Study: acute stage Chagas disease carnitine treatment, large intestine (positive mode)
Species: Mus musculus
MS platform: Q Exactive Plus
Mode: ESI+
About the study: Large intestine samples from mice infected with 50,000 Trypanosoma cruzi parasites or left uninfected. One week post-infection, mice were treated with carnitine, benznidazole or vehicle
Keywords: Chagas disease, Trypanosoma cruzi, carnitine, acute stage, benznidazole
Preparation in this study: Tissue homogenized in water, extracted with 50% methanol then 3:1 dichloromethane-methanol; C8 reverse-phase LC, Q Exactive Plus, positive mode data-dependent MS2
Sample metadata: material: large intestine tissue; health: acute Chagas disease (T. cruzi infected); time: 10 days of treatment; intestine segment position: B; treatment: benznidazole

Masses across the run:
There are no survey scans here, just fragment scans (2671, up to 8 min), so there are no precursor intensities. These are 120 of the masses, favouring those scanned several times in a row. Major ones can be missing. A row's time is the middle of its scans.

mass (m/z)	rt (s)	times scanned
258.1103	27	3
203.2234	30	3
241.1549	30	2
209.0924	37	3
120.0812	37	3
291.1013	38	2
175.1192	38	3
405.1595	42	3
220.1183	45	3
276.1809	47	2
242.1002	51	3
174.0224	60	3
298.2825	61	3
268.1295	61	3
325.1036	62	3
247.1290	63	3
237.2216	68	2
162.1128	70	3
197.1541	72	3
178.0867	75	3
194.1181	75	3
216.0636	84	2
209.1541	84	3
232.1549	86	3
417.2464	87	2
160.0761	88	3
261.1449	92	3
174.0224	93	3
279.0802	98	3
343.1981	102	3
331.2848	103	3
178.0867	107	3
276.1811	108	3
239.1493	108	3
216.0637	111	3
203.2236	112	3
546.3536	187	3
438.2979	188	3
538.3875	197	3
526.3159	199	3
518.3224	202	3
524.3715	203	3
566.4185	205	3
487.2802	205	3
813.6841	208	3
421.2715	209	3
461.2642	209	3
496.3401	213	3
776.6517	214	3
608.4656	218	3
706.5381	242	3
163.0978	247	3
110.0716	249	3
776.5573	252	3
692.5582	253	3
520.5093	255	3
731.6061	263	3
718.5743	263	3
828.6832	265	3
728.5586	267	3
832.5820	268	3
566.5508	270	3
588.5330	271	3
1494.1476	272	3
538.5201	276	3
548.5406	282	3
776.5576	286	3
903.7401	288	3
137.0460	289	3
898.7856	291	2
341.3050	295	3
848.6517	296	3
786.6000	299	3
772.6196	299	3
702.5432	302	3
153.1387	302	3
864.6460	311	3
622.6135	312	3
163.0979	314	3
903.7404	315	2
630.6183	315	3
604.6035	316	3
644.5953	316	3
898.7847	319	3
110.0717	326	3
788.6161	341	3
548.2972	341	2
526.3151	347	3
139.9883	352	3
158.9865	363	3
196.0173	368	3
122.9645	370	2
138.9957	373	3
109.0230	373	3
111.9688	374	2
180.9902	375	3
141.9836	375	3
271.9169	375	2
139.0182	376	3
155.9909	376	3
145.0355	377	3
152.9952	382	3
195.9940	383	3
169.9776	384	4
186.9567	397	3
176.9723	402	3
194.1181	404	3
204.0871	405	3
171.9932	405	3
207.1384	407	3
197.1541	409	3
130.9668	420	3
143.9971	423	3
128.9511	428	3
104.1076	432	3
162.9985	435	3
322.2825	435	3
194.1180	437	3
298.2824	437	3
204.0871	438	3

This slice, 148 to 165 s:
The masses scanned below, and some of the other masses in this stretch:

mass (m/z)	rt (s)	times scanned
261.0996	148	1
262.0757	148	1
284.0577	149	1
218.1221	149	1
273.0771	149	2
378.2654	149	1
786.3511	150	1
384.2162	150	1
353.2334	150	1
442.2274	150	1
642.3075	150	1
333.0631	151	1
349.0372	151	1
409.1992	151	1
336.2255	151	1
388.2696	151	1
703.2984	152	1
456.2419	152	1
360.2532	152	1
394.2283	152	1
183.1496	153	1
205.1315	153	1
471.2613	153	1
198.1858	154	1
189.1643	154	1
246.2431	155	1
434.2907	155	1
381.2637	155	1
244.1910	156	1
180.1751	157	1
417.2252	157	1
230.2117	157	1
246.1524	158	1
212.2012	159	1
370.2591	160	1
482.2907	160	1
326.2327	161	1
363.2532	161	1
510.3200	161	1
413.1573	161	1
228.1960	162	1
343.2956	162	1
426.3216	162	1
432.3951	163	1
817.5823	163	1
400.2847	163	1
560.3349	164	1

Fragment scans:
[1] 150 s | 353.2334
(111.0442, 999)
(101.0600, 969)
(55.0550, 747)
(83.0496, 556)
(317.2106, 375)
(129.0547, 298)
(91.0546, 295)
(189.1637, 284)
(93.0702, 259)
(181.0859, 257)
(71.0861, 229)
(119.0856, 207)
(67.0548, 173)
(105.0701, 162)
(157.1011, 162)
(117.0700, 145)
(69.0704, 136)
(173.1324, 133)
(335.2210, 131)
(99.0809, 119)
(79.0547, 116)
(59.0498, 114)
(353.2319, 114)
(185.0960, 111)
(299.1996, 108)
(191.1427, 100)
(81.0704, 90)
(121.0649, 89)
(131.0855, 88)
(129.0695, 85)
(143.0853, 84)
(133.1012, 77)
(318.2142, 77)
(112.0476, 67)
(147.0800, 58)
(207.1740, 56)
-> Ion formula C20H33O5+; adduct and structure open.
Peak formulas, by exact mass: 55.0550 C4H7+; 59.0498 C3H7O+; 67.0548 C5H7+; 69.0704 C5H9+; 71.0861 C5H11+; 79.0547 C6H7+; 81.0704 C6H9+; 83.0496 C5H7O+; 91.0546 C7H7+; 93.0702 C7H9+; 99.0809 C6H11O+; 101.0600 C5H9O2+; 105.0701 C8H9+; 111.0442 C6H7O2+; 117.0700 C9H9+; 119.0856 C9H11+; 121.0649 C8H9O+; 129.0547 C6H9O3+; 129.0695 C10H9+; 131.0855 C10H11+; 133.1012 C10H13+; 143.0853 C11H11+; 147.0800 C10H11O+; 157.1011 C12H13+; 173.1324 C13H17+; 181.0859 C10H13O3+; 185.0960 C13H13O+; 189.1637 C14H21+; 191.1427 C13H19O+; 207.1740 C14H23O+; 317.2106 C20H29O3+ (loss of 2 H2O); 335.2210 C20H31O4+ (loss of H2O); 353.2319 precursor

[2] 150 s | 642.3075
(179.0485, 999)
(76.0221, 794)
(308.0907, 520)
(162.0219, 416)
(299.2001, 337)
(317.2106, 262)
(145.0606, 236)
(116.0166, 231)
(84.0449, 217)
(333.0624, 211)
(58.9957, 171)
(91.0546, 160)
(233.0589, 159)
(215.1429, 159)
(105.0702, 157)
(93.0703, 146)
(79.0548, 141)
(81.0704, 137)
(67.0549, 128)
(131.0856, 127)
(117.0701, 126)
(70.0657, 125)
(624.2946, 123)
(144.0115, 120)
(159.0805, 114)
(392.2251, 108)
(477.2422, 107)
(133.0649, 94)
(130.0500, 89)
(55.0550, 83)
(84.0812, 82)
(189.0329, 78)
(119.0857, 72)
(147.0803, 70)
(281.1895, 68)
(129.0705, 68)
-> Likely formula C30H47N3O10S ([M+H]+, ion C30H48N3O10S+). Likely class: Carboxylic acids and derivatives.
Ranked candidates for C30H47N3O10S [M+H]+: prostaglandin J2-S-(S)-glutathione, CCCCCC(O)C=CC1C(=O)CC(SCC(NC(=O)CCC(N)C(=O)O)C(=O)NCC(=O)O)C1CC=CCCCC(=O)O 28%; prostaglandin A2-S-(R)-glutathione, CCCCCC(O)C=CC1C(SCC(NC(=O)CCC(N)C(=O)O)C(=O)NCC(=O)O)CC(=O)C1CC=CCCCC(=O)O 20%; not listed 52%
Peak formulas, by exact mass: 55.0550 C4H7+; 58.9957 C2H3S+; 67.0549 C5H7+; 70.0657 C4H8N+; 76.0221 C2H6NS+; 79.0548 C6H7+; 81.0704 C6H9+; 84.0449 C4H6NO+; 84.0812 C5H10N+; 91.0546 C7H7+; 93.0703 C7H9+; 105.0702 C8H9+; 116.0166 C4H6NOS+; 117.0701 C9H9+; 119.0857 C9H11+; 129.0705 C10H9+; 130.0500 C5H8NO3+; 131.0856 C10H11+; 133.0649 C9H9O+; 144.0115 C5H6NO2S+; 145.0606 C5H9N2O3+; 147.0803 C10H11O+; 159.0805 C11H11O+; 162.0219 C5H8NO3S+; 179.0485 C5H11N2O3S+; 189.0329 C6H9N2O3S+; 215.1429 C15H19O+; 308.0907 C10H18N3O6S+; 333.0624 C16H13O8+; 392.2251 C22H34NO3S+; 477.2422 C25H37N2O5S+; 624.2946 C30H46N3O9S+ (loss of H2O)

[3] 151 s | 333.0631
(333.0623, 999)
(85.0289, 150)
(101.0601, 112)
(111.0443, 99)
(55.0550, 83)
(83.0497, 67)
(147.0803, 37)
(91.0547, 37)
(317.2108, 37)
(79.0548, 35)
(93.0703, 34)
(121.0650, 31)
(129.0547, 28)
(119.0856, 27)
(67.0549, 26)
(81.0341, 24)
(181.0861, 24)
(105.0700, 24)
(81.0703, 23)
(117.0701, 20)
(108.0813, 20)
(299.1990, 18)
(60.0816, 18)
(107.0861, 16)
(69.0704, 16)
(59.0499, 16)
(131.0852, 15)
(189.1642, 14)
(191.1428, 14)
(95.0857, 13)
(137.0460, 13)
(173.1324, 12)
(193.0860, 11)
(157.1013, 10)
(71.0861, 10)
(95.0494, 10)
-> By mass alone: 157.1013 C12H13+, 137.0460 C5H5N4O+, 131.0852 C10H11+, 121.0650 C8H9O+, 119.0856 C9H11+, 117.0701 C9H9+, 111.0443 C6H7O2+, 108.0813 C7H10N+, 107.0861 C8H11+, 105.0700 C8H9+, 101.0601 C5H9O2+, 95.0857 C7H11+, 95.0494 C6H7O+, 93.0703 C7H9+, 91.0547 C7H7+, 85.0289 C4H5O2+, 83.0497 C5H7O+, 81.0703 C6H9+, 81.0341 C5H5O+, 79.0548 C6H7+, 71.0861 C5H11+, 69.0704 C5H9+, 67.0549 C5H7+, 60.0816 C3H10N+, 59.0499 C3H7O+, 55.0550 C4H7+. Possible markers: 91.0547 (benzyl or tropylium), 85.0289 (the acylcarnitine marker). Formula candidates: C16H14ClN2O4+, score 0.08.

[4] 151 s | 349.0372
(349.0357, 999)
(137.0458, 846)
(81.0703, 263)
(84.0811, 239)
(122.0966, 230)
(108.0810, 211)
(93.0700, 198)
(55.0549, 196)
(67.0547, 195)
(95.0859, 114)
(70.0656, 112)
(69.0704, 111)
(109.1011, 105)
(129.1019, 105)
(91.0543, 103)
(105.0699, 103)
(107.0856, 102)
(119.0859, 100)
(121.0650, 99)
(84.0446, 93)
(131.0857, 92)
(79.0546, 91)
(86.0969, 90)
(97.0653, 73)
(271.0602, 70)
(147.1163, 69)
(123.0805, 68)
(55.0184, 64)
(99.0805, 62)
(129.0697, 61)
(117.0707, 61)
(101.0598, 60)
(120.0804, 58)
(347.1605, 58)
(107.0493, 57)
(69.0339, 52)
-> Likely Sulfadimethoxine, COc1cc(NS(=O)(=O)c2ccc(N)cc2)nc(OC)n1 (C12H14N4O4S, [M+K]+). A better scan would help confirm this.
Ranked candidates for C12H14N4O4S [M+K]+: Sulfadimethoxine, COc1cc(NS(=O)(=O)c2ccc(N)cc2)nc(OC)n1 76%; not listed 24%
Peak formulas, by exact mass: 55.0184 C3H3O+; 55.0549 C4H7+; 67.0547 C5H7+; 69.0339 C4H5O+; 69.0704 C5H9+; 70.0656 C4H8N+; 79.0546 C6H7+; 81.0703 C6H9+; 84.0446 C4H6NO+; 84.0811 C5H10N+; 91.0543 C7H7+; 93.0700 C7H9+; 95.0859 C7H11+; 97.0653 C6H9O+; 99.0805 C6H11O+; 101.0598 C5H9O2+; 105.0699 C8H9+; 107.0493 C7H7O+; 107.0856 C8H11+; 108.0810 C7H10N+; 109.1011 C8H13+; 117.0707 C9H9+; 119.0859 C9H11+; 120.0804 C8H10N+; 121.0650 C8H9O+; 122.0966 C8H12N+; 123.0805 C8H11O+; 129.0697 C10H9+; 131.0857 C10H11+; 137.0458 C5H5N4O+; 271.0602 C11H12KN4O2+ (loss of CH2O2S); 349.0357 precursor

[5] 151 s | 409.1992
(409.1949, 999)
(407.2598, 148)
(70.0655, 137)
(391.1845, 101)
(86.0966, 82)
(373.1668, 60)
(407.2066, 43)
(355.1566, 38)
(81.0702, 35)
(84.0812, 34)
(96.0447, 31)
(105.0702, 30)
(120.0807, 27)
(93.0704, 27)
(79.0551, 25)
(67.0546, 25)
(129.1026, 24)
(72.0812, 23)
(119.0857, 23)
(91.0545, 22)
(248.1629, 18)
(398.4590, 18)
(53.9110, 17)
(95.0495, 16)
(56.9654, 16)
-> By mass alone: 129.1026 C6H13N2O+, 120.0807 C8H10N+, 119.0857 C9H11+, 105.0702 C8H9+, 96.0447 C5H6NO+, 95.0495 C6H7O+, 93.0704 C7H9+, 91.0545 C7H7+, 86.0966 C5H12N+, 84.0812 C5H10N+, 81.0702 C6H9+, 79.0551 C6H7+, 72.0812 C4H10N+, 70.0655 C4H8N+, 67.0546 C5H7+. Possible markers: 120.0807 (phenylalanine immonium), 86.0966 (leucine or isoleucine immonium), 84.0812 (lysine or pipecolate immonium).

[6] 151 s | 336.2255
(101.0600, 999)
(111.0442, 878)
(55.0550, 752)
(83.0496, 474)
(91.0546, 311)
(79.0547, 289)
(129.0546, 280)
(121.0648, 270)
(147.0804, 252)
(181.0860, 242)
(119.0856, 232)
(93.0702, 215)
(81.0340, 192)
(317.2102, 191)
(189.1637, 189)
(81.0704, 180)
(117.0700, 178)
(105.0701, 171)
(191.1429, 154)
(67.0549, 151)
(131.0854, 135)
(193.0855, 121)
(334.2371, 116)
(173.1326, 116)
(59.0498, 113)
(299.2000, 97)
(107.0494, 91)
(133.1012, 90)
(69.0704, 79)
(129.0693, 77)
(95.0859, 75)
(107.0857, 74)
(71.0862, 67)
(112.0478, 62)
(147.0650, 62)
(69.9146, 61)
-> Ion formula probably C20H31O4+. The selected precursor is its M+1 isotope peak.

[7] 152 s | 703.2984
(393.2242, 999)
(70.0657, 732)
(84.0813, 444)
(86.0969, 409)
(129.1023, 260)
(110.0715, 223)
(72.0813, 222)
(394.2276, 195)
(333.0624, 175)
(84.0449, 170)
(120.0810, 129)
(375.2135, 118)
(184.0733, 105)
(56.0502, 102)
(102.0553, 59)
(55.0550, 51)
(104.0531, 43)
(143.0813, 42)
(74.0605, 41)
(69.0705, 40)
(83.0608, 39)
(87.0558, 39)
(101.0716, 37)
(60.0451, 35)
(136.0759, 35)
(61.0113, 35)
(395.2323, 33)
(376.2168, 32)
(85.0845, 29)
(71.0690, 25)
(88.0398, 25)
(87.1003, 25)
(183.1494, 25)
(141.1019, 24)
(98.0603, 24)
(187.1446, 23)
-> By mass alone: 120.0810 C8H10N+, 110.0715 C5H8N3+, 102.0553 C4H8NO2+, 86.0969 C5H12N+, 84.0813 C5H10N+, 84.0449 C4H6NO+, 72.0813 C4H10N+, 70.0657 C4H8N+, 56.0502 C3H6N+, 55.0550 C4H7+. Possible markers: 110.0715 (histidine immonium), 84.0813 (lysine or pipecolate immonium), 84.0449 (glutamate or glutamine fragment).

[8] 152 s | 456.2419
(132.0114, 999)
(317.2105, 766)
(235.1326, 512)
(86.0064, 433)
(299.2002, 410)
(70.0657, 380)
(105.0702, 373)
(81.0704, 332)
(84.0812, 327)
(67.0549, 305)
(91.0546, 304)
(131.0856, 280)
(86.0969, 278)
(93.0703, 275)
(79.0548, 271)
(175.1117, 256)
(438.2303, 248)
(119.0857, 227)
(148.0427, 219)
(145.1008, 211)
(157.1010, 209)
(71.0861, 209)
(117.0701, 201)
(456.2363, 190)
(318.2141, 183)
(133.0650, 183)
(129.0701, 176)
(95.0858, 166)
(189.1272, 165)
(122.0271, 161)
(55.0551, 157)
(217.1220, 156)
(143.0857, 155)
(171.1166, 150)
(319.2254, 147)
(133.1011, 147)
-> Ion formula C23H38NO6S+; adduct and structure open.
Peak formulas, by exact mass: 55.0551 C4H7+; 67.0549 C5H7+; 70.0657 C4H8N+; 71.0861 C5H11+; 79.0548 C6H7+; 81.0704 C6H9+; 84.0812 C5H10N+; 86.0064 C3H4NS+; 86.0969 C5H12N+; 91.0546 C7H7+; 93.0703 C7H9+; 95.0858 C7H11+; 105.0702 C8H9+; 117.0701 C9H9+; 119.0857 C9H11+; 122.0271 C3H8NO2S+; 129.0701 C10H9+; 131.0856 C10H11+; 132.0114 C4H6NO2S+; 133.0650 C9H9O+; 133.1011 C10H13+; 143.0857 C11H11+; 145.1008 C11H13+; 148.0427 C5H10NO2S+; 157.1010 C12H13+; 171.1166 C13H15+; 175.1117 C12H15O+; 189.1272 C13H17O+; 217.1220 C14H17O2+; 235.1326 C14H19O3+; 299.2002 C20H27O2+; 317.2105 C20H29O3+; 438.2303 C23H36NO5S+ (loss of H2O)

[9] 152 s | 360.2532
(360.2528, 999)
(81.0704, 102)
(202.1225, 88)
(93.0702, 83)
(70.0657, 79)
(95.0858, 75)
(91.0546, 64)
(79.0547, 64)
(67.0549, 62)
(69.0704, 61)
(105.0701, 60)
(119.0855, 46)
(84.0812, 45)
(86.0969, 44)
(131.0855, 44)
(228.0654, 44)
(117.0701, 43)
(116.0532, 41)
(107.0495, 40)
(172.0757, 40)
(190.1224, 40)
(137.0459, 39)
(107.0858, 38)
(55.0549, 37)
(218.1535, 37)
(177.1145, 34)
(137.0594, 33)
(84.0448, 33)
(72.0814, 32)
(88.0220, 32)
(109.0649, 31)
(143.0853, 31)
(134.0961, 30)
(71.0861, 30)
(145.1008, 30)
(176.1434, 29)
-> Ion formula probably C22H34NO3+.
Peak formulas, by exact mass: 55.0549 C4H7+; 67.0549 C5H7+; 69.0704 C5H9+; 70.0657 C4H8N+; 71.0861 C5H11+; 72.0814 C4H10N+; 79.0547 C6H7+; 81.0704 C6H9+; 84.0448 C4H6NO+; 84.0812 C5H10N+; 86.0969 C5H12N+; 91.0546 C7H7+; 93.0702 C7H9+; 95.0858 C7H11+; 105.0701 C8H9+; 107.0495 C7H7O+; 107.0858 C8H11+; 109.0649 C7H9O+; 117.0701 C9H9+; 119.0855 C9H11+; 131.0855 C10H11+; 134.0961 C9H12N+; 137.0594 C8H9O2+; 143.0853 C11H11+; 145.1008 C11H13+; 172.0757 C11H10NO+; 176.1434 C12H18N+; 190.1224 C12H16NO+; 202.1225 C13H16NO+; 218.1535 C14H20NO+; 360.2528 precursor

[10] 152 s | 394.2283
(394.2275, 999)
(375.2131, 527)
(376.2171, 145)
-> Ion formula C20H34NaO6+; adduct and structure open. The selected precursor is its M+1 isotope peak.

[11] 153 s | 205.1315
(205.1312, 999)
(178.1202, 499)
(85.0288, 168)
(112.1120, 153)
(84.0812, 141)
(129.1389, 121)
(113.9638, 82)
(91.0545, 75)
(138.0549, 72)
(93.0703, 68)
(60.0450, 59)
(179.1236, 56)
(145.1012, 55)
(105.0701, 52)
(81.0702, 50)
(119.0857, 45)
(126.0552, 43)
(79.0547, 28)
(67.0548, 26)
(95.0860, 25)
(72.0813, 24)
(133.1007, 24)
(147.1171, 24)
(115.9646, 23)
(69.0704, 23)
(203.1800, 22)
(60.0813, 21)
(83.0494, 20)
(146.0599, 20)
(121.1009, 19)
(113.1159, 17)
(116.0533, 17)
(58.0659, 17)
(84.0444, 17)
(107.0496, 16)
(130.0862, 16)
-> Ion formula C10H18N2NaO+; adduct and structure open. A better scan would help confirm this.
Peak formulas, by exact mass: 60.0450 C2H6NO+; 60.0813 C3H10N+; 67.0548 C5H7+; 69.0704 C5H9+; 72.0813 C4H10N+; 79.0547 C6H7+; 81.0702 C6H9+; 84.0812 C5H10N+; 91.0545 C7H7+; 93.0703 C7H9+; 95.0860 C7H11+; 105.0701 C8H9+; 112.1120 C7H14N+ (loss of C3H4NNaO); 119.0857 C9H11+; 129.1389 C7H17N2+ (loss of C3HNaO); 133.1007 C10H13+; 178.1202 C9H17NNaO+ (loss of HCN); 205.1312 precursor

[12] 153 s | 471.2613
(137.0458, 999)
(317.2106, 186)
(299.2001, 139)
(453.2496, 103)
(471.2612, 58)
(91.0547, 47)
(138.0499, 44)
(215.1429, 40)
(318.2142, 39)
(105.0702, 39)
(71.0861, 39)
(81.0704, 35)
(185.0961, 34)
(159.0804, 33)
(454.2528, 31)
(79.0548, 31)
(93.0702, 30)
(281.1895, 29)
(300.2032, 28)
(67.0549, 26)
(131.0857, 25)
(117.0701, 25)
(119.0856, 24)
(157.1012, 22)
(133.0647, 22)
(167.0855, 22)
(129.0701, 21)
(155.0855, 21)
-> Formula candidates: C25H35N4O5+, score 0.23.

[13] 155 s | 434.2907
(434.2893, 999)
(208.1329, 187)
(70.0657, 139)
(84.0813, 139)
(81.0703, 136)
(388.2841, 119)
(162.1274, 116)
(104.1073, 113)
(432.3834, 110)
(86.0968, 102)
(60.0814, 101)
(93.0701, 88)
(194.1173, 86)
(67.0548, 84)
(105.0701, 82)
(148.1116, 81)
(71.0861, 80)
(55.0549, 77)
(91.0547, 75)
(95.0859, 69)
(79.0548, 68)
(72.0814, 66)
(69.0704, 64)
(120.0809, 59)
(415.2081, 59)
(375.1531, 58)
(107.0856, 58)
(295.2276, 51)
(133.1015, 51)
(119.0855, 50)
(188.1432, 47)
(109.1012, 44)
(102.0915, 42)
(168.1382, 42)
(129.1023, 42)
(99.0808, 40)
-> Formula only (level 4): ion C25H40NO5+; adduct uncertain.
Peak formulas, by exact mass: 55.0549 C4H7+; 60.0814 C3H10N+; 67.0548 C5H7+; 69.0704 C5H9+; 70.0657 C4H8N+; 71.0861 C5H11+; 72.0814 C4H10N+; 79.0548 C6H7+; 81.0703 C6H9+; 84.0813 C5H10N+; 86.0968 C5H12N+; 91.0547 C7H7+; 93.0701 C7H9+; 95.0859 C7H11+; 99.0808 C6H11O+; 102.0915 C5H12NO+; 104.1073 C5H14NO+; 105.0701 C8H9+; 107.0856 C8H11+; 109.1012 C8H13+; 119.0855 C9H11+; 120.0809 C8H10N+; 133.1015 C10H13+; 148.1116 C10H14N+; 162.1274 C11H16N+; 168.1382 C10H18NO+; 188.1432 C13H18N+; 194.1173 C11H16NO2+; 208.1329 C12H18NO2+; 295.2276 C18H31O3+; 388.2841 C24H38NO3+ (loss of CH2O2); 434.2893 precursor

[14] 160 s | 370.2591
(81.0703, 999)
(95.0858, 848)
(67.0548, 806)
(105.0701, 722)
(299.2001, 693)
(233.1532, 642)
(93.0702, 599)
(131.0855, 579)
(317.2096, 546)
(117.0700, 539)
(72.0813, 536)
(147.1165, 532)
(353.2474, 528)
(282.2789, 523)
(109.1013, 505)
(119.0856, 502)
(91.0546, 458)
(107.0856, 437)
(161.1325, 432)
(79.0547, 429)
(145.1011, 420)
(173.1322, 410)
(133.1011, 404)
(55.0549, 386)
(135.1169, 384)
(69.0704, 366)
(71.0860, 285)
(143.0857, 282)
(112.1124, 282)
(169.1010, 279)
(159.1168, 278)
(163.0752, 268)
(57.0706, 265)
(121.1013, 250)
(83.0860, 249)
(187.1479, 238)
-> Ion formula C20H36NO5+; adduct and structure open.
Peak formulas, by exact mass: 55.0549 C4H7+; 57.0706 C4H9+; 67.0548 C5H7+; 69.0704 C5H9+; 71.0860 C5H11+; 79.0547 C6H7+; 81.0703 C6H9+; 83.0860 C6H11+; 91.0546 C7H7+; 93.0702 C7H9+; 95.0858 C7H11+; 105.0701 C8H9+; 107.0856 C8H11+; 109.1013 C8H13+; 117.0700 C9H9+; 119.0856 C9H11+; 121.1013 C9H13+; 131.0855 C10H11+; 133.1011 C10H13+; 135.1169 C10H15+; 143.0857 C11H11+; 145.1011 C11H13+; 147.1165 C11H15+; 159.1168 C12H15+; 161.1325 C12H17+; 163.0752 C10H11O2+; 169.1010 C13H13+; 173.1322 C13H17+; 187.1479 C14H19+; 282.2789 C18H36NO+ (loss of C2O4); 299.2001 C20H27O2+

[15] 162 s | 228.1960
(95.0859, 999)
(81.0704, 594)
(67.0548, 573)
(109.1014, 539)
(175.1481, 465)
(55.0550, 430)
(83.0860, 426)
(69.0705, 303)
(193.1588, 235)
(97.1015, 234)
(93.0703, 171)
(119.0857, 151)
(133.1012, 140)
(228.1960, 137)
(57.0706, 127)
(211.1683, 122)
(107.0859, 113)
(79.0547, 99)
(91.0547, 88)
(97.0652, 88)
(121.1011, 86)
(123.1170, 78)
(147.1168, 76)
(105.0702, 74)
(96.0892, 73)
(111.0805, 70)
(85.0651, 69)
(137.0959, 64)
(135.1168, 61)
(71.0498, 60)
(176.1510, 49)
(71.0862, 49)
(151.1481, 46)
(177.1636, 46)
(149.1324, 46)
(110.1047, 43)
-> Ion formula C13H26NO2+; adduct and structure open.
Peak formulas, by exact mass: 55.0550 C4H7+; 57.0706 C4H9+; 67.0548 C5H7+; 69.0705 C5H9+; 71.0498 C4H7O+; 71.0862 C5H11+; 79.0547 C6H7+; 81.0704 C6H9+; 83.0860 C6H11+; 85.0651 C5H9O+; 91.0547 C7H7+; 93.0703 C7H9+; 95.0859 C7H11+; 97.0652 C6H9O+; 97.1015 C7H13+; 105.0702 C8H9+; 107.0859 C8H11+; 109.1014 C8H13+; 111.0805 C7H11O+; 119.0857 C9H11+; 121.1011 C9H13+; 123.1170 C9H15+; 133.1012 C10H13+; 135.1168 C10H15+; 147.1168 C11H15+; 149.1324 C11H17+; 151.1481 C11H19+ (loss of C2H7NO2); 175.1481 C13H19+ (loss of 2 H2O + NH3); 193.1588 C13H21O+ (loss of H2O + NH3); 228.1960 precursor

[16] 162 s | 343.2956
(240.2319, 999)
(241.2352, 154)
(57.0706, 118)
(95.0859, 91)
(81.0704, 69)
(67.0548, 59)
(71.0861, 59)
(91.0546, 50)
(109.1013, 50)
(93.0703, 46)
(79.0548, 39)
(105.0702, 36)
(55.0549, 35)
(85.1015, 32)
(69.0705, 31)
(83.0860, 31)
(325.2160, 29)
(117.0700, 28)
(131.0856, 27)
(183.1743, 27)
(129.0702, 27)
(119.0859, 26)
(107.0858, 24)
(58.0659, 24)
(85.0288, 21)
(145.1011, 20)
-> Formula C19H38N2O3, ion [M+H]+. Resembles Lauramidopropyl betaine (CCCCCCCCCCCC(=O)NCCC[N+](C)(C)CC(=O)[O-]) but not peak for peak; possibly an isomer. Chain, branch and double-bond positions are not determined. Belongs to Organic acids and derivatives > Carboxylic acids and derivatives.
Peak formulas, by exact mass: 57.0706 C4H9+; 58.0659 C3H8N+; 67.0548 C5H7+; 71.0861 C5H11+; 81.0704 C6H9+; 83.0860 C6H11+; 85.1015 C6H13+; 95.0859 C7H11+; 109.1013 C8H13+; 183.1743 C12H23O+; 240.2319 C15H30NO+

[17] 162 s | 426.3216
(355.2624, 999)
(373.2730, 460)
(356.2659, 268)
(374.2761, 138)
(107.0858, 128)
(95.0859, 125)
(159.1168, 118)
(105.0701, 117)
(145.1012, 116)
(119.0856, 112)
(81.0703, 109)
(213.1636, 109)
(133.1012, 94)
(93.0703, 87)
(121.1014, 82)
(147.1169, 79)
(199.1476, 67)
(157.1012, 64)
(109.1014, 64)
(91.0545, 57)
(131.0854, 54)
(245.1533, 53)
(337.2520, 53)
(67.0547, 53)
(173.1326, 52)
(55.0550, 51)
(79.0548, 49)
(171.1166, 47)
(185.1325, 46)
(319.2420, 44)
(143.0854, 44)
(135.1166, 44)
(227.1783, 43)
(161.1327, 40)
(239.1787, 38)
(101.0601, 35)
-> Neutral formula C24H40O5 ([M+NH4]+); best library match cholic acid, SMILES CC(CCC(=O)O)C1CCC2C3C(O)CC4CC(O)CCC4(C)C3CC(O)C12C. (Lipids and lipid-like molecules > Steroids and steroid derivatives).
Peak formulas, by exact mass: 55.0550 C4H7+; 67.0547 C5H7+; 79.0548 C6H7+; 81.0703 C6H9+; 91.0545 C7H7+; 93.0703 C7H9+; 95.0859 C7H11+; 101.0601 C5H9O2+; 105.0701 C8H9+; 107.0858 C8H11+; 109.1014 C8H13+; 119.0856 C9H11+; 121.1014 C9H13+; 131.0854 C10H11+; 133.1012 C10H13+; 135.1166 C10H15+; 143.0854 C11H11+; 145.1012 C11H13+; 147.1169 C11H15+; 157.1012 C12H13+; 159.1168 C12H15+; 161.1327 C12H17+; 171.1166 C13H15+; 173.1326 C13H17+; 185.1325 C14H17+; 213.1636 C16H21+; 337.2520 C24H33O+; 355.2624 C24H35O2+; 373.2730 C24H37O3+ (loss of 2 H2O + NH3)

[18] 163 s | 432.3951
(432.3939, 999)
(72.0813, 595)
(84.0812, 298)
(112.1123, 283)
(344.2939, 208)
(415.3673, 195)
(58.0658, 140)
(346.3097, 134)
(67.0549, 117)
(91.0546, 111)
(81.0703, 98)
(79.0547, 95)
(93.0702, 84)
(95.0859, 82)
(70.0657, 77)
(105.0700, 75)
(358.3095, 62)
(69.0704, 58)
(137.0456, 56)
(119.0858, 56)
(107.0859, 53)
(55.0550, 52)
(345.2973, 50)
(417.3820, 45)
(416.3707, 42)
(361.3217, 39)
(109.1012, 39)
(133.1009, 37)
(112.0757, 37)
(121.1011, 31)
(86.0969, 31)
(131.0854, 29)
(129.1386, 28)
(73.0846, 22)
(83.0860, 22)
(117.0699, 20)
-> Likely formula C27H49N3O ([M+H]+, ion C27H50N3O+). Likely class: Carboxylic acids and derivatives.
Peak formulas, by exact mass: 55.0550 C4H7+; 58.0658 C3H8N+; 67.0549 C5H7+; 69.0704 C5H9+; 70.0657 C4H8N+; 72.0813 C4H10N+; 79.0547 C6H7+; 81.0703 C6H9+; 84.0812 C5H10N+; 86.0969 C5H12N+; 91.0546 C7H7+; 93.0702 C7H9+; 95.0859 C7H11+; 105.0700 C8H9+; 107.0859 C8H11+; 109.1012 C8H13+; 112.0757 C6H10NO+; 112.1123 C7H14N+; 119.0858 C9H11+; 121.1011 C9H13+; 129.1386 C7H17N2+; 131.0854 C10H11+; 133.1009 C10H13+; 346.3097 C23H40NO+ (loss of C4H10N2); 361.3217 C23H41N2O+ (loss of C4H9N); 415.3673 C27H47N2O+ (loss of NH3); 432.3939 precursor

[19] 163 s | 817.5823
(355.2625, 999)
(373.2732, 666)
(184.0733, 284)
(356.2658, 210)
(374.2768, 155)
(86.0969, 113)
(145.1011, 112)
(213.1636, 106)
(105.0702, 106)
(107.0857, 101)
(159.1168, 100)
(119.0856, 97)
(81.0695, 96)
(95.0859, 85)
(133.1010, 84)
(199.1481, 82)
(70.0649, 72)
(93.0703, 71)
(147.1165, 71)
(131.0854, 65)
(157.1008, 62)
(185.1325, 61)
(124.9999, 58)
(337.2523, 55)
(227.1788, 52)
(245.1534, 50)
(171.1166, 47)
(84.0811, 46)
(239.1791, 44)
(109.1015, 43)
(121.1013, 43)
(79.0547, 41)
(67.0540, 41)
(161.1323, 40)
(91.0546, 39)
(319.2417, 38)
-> Elutes with scan 17, and the two masses fit one molecule, C24H40O5, as [M+NH4]+ there and [2M+H]+ here. [2M+H]+, C24H40O5, CC(CCC(=O)O)C1CCC2C3C(O)CC4CC(O)CCC4(C)C3CC(O)C12C, cholic acid [level 2]. Belongs to Lipids and lipid-like molecules / Steroids and steroid derivatives.
Peak formulas, by exact mass: 79.0547 C6H7+; 81.0695 C6H9+; 91.0546 C7H7+; 93.0703 C7H9+; 95.0859 C7H11+; 105.0702 C8H9+; 107.0857 C8H11+; 109.1015 C8H13+; 119.0856 C9H11+; 121.1013 C9H13+; 131.0854 C10H11+; 133.1010 C10H13+; 145.1011 C11H13+; 147.1165 C11H15+; 157.1008 C12H13+; 159.1168 C12H15+; 161.1323 C12H17+; 171.1166 C13H15+; 185.1325 C14H17+; 199.1481 C15H19+; 213.1636 C16H21+; 239.1791 C18H23+; 245.1534 C16H21O2+; 319.2417 C24H31+; 337.2523 C24H33O+; 355.2625 C24H35O2+; 373.2732 C24H37O3+

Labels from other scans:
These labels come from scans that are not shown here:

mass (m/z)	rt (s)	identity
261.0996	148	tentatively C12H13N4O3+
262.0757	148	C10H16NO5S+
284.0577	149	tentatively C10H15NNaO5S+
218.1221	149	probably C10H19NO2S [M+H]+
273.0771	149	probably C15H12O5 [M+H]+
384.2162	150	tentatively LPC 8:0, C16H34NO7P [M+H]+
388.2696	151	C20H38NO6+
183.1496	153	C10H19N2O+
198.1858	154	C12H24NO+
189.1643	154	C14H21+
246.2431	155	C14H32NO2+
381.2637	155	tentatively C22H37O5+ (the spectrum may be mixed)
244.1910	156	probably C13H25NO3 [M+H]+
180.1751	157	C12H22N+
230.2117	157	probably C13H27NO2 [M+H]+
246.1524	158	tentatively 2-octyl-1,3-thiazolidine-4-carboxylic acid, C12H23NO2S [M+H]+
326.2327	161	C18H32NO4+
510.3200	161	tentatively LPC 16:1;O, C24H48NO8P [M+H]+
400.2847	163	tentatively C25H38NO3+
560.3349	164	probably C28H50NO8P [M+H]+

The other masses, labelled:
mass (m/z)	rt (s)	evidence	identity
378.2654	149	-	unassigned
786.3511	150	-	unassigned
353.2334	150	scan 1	C20H33O5+
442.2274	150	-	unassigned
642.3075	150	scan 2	probably C30H47N3O10S [M+H]+
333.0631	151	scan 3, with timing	probably [M+Na]+ of the molecule that gives 349.0372 (likely Sulfadimethoxine), often an added standard
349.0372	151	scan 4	likely Sulfadimethoxine, C12H14N4O4S [M+K]+, often an added standard
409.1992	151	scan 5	unassigned
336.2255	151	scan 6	perhaps an isotope peak of C20H31O4+
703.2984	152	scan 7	unassigned
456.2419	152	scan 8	C23H38NO6S+
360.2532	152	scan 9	tentatively C22H34NO3+
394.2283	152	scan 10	perhaps an isotope peak of C20H34NaO6+
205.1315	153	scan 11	probably C10H18N2NaO+
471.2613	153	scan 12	unassigned
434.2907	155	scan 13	C25H40NO5+
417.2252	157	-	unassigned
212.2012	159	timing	probably [M+H-H2O]+ of the molecule that gives 230.2117 (C13H27NO2)
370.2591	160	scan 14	C20H36NO5+
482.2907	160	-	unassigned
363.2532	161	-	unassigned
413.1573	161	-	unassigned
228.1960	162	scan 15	C13H26NO2+
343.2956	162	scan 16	tentatively Lauramidopropyl betaine or an isomer, C19H38N2O3 [M+H]+, usually a lab contaminant
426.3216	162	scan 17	putatively cholic acid, C24H40O5 [M+NH4]+
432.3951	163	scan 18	probably C27H49N3O [M+H]+
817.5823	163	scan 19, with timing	probably [2M+H]+ of the molecule that gives 426.3216 (putatively cholic acid)

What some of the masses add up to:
- At 151 s, 2 masses probably come from one molecule, likely Sulfadimethoxine (C12H14N4O4S), often an added standard: 349.0372 [M+K]+ and 333.0631 [M+Na]+.
- At 157 s, 2 masses probably come from one molecule, C13H27NO2: 230.2117 [M+H]+ and 212.2012 [M+H-H2O]+.
- At 162 s, 2 masses probably come from one molecule, putatively cholic acid (C24H40O5): 426.3216 [M+NH4]+ and 817.5823 [2M+H]+.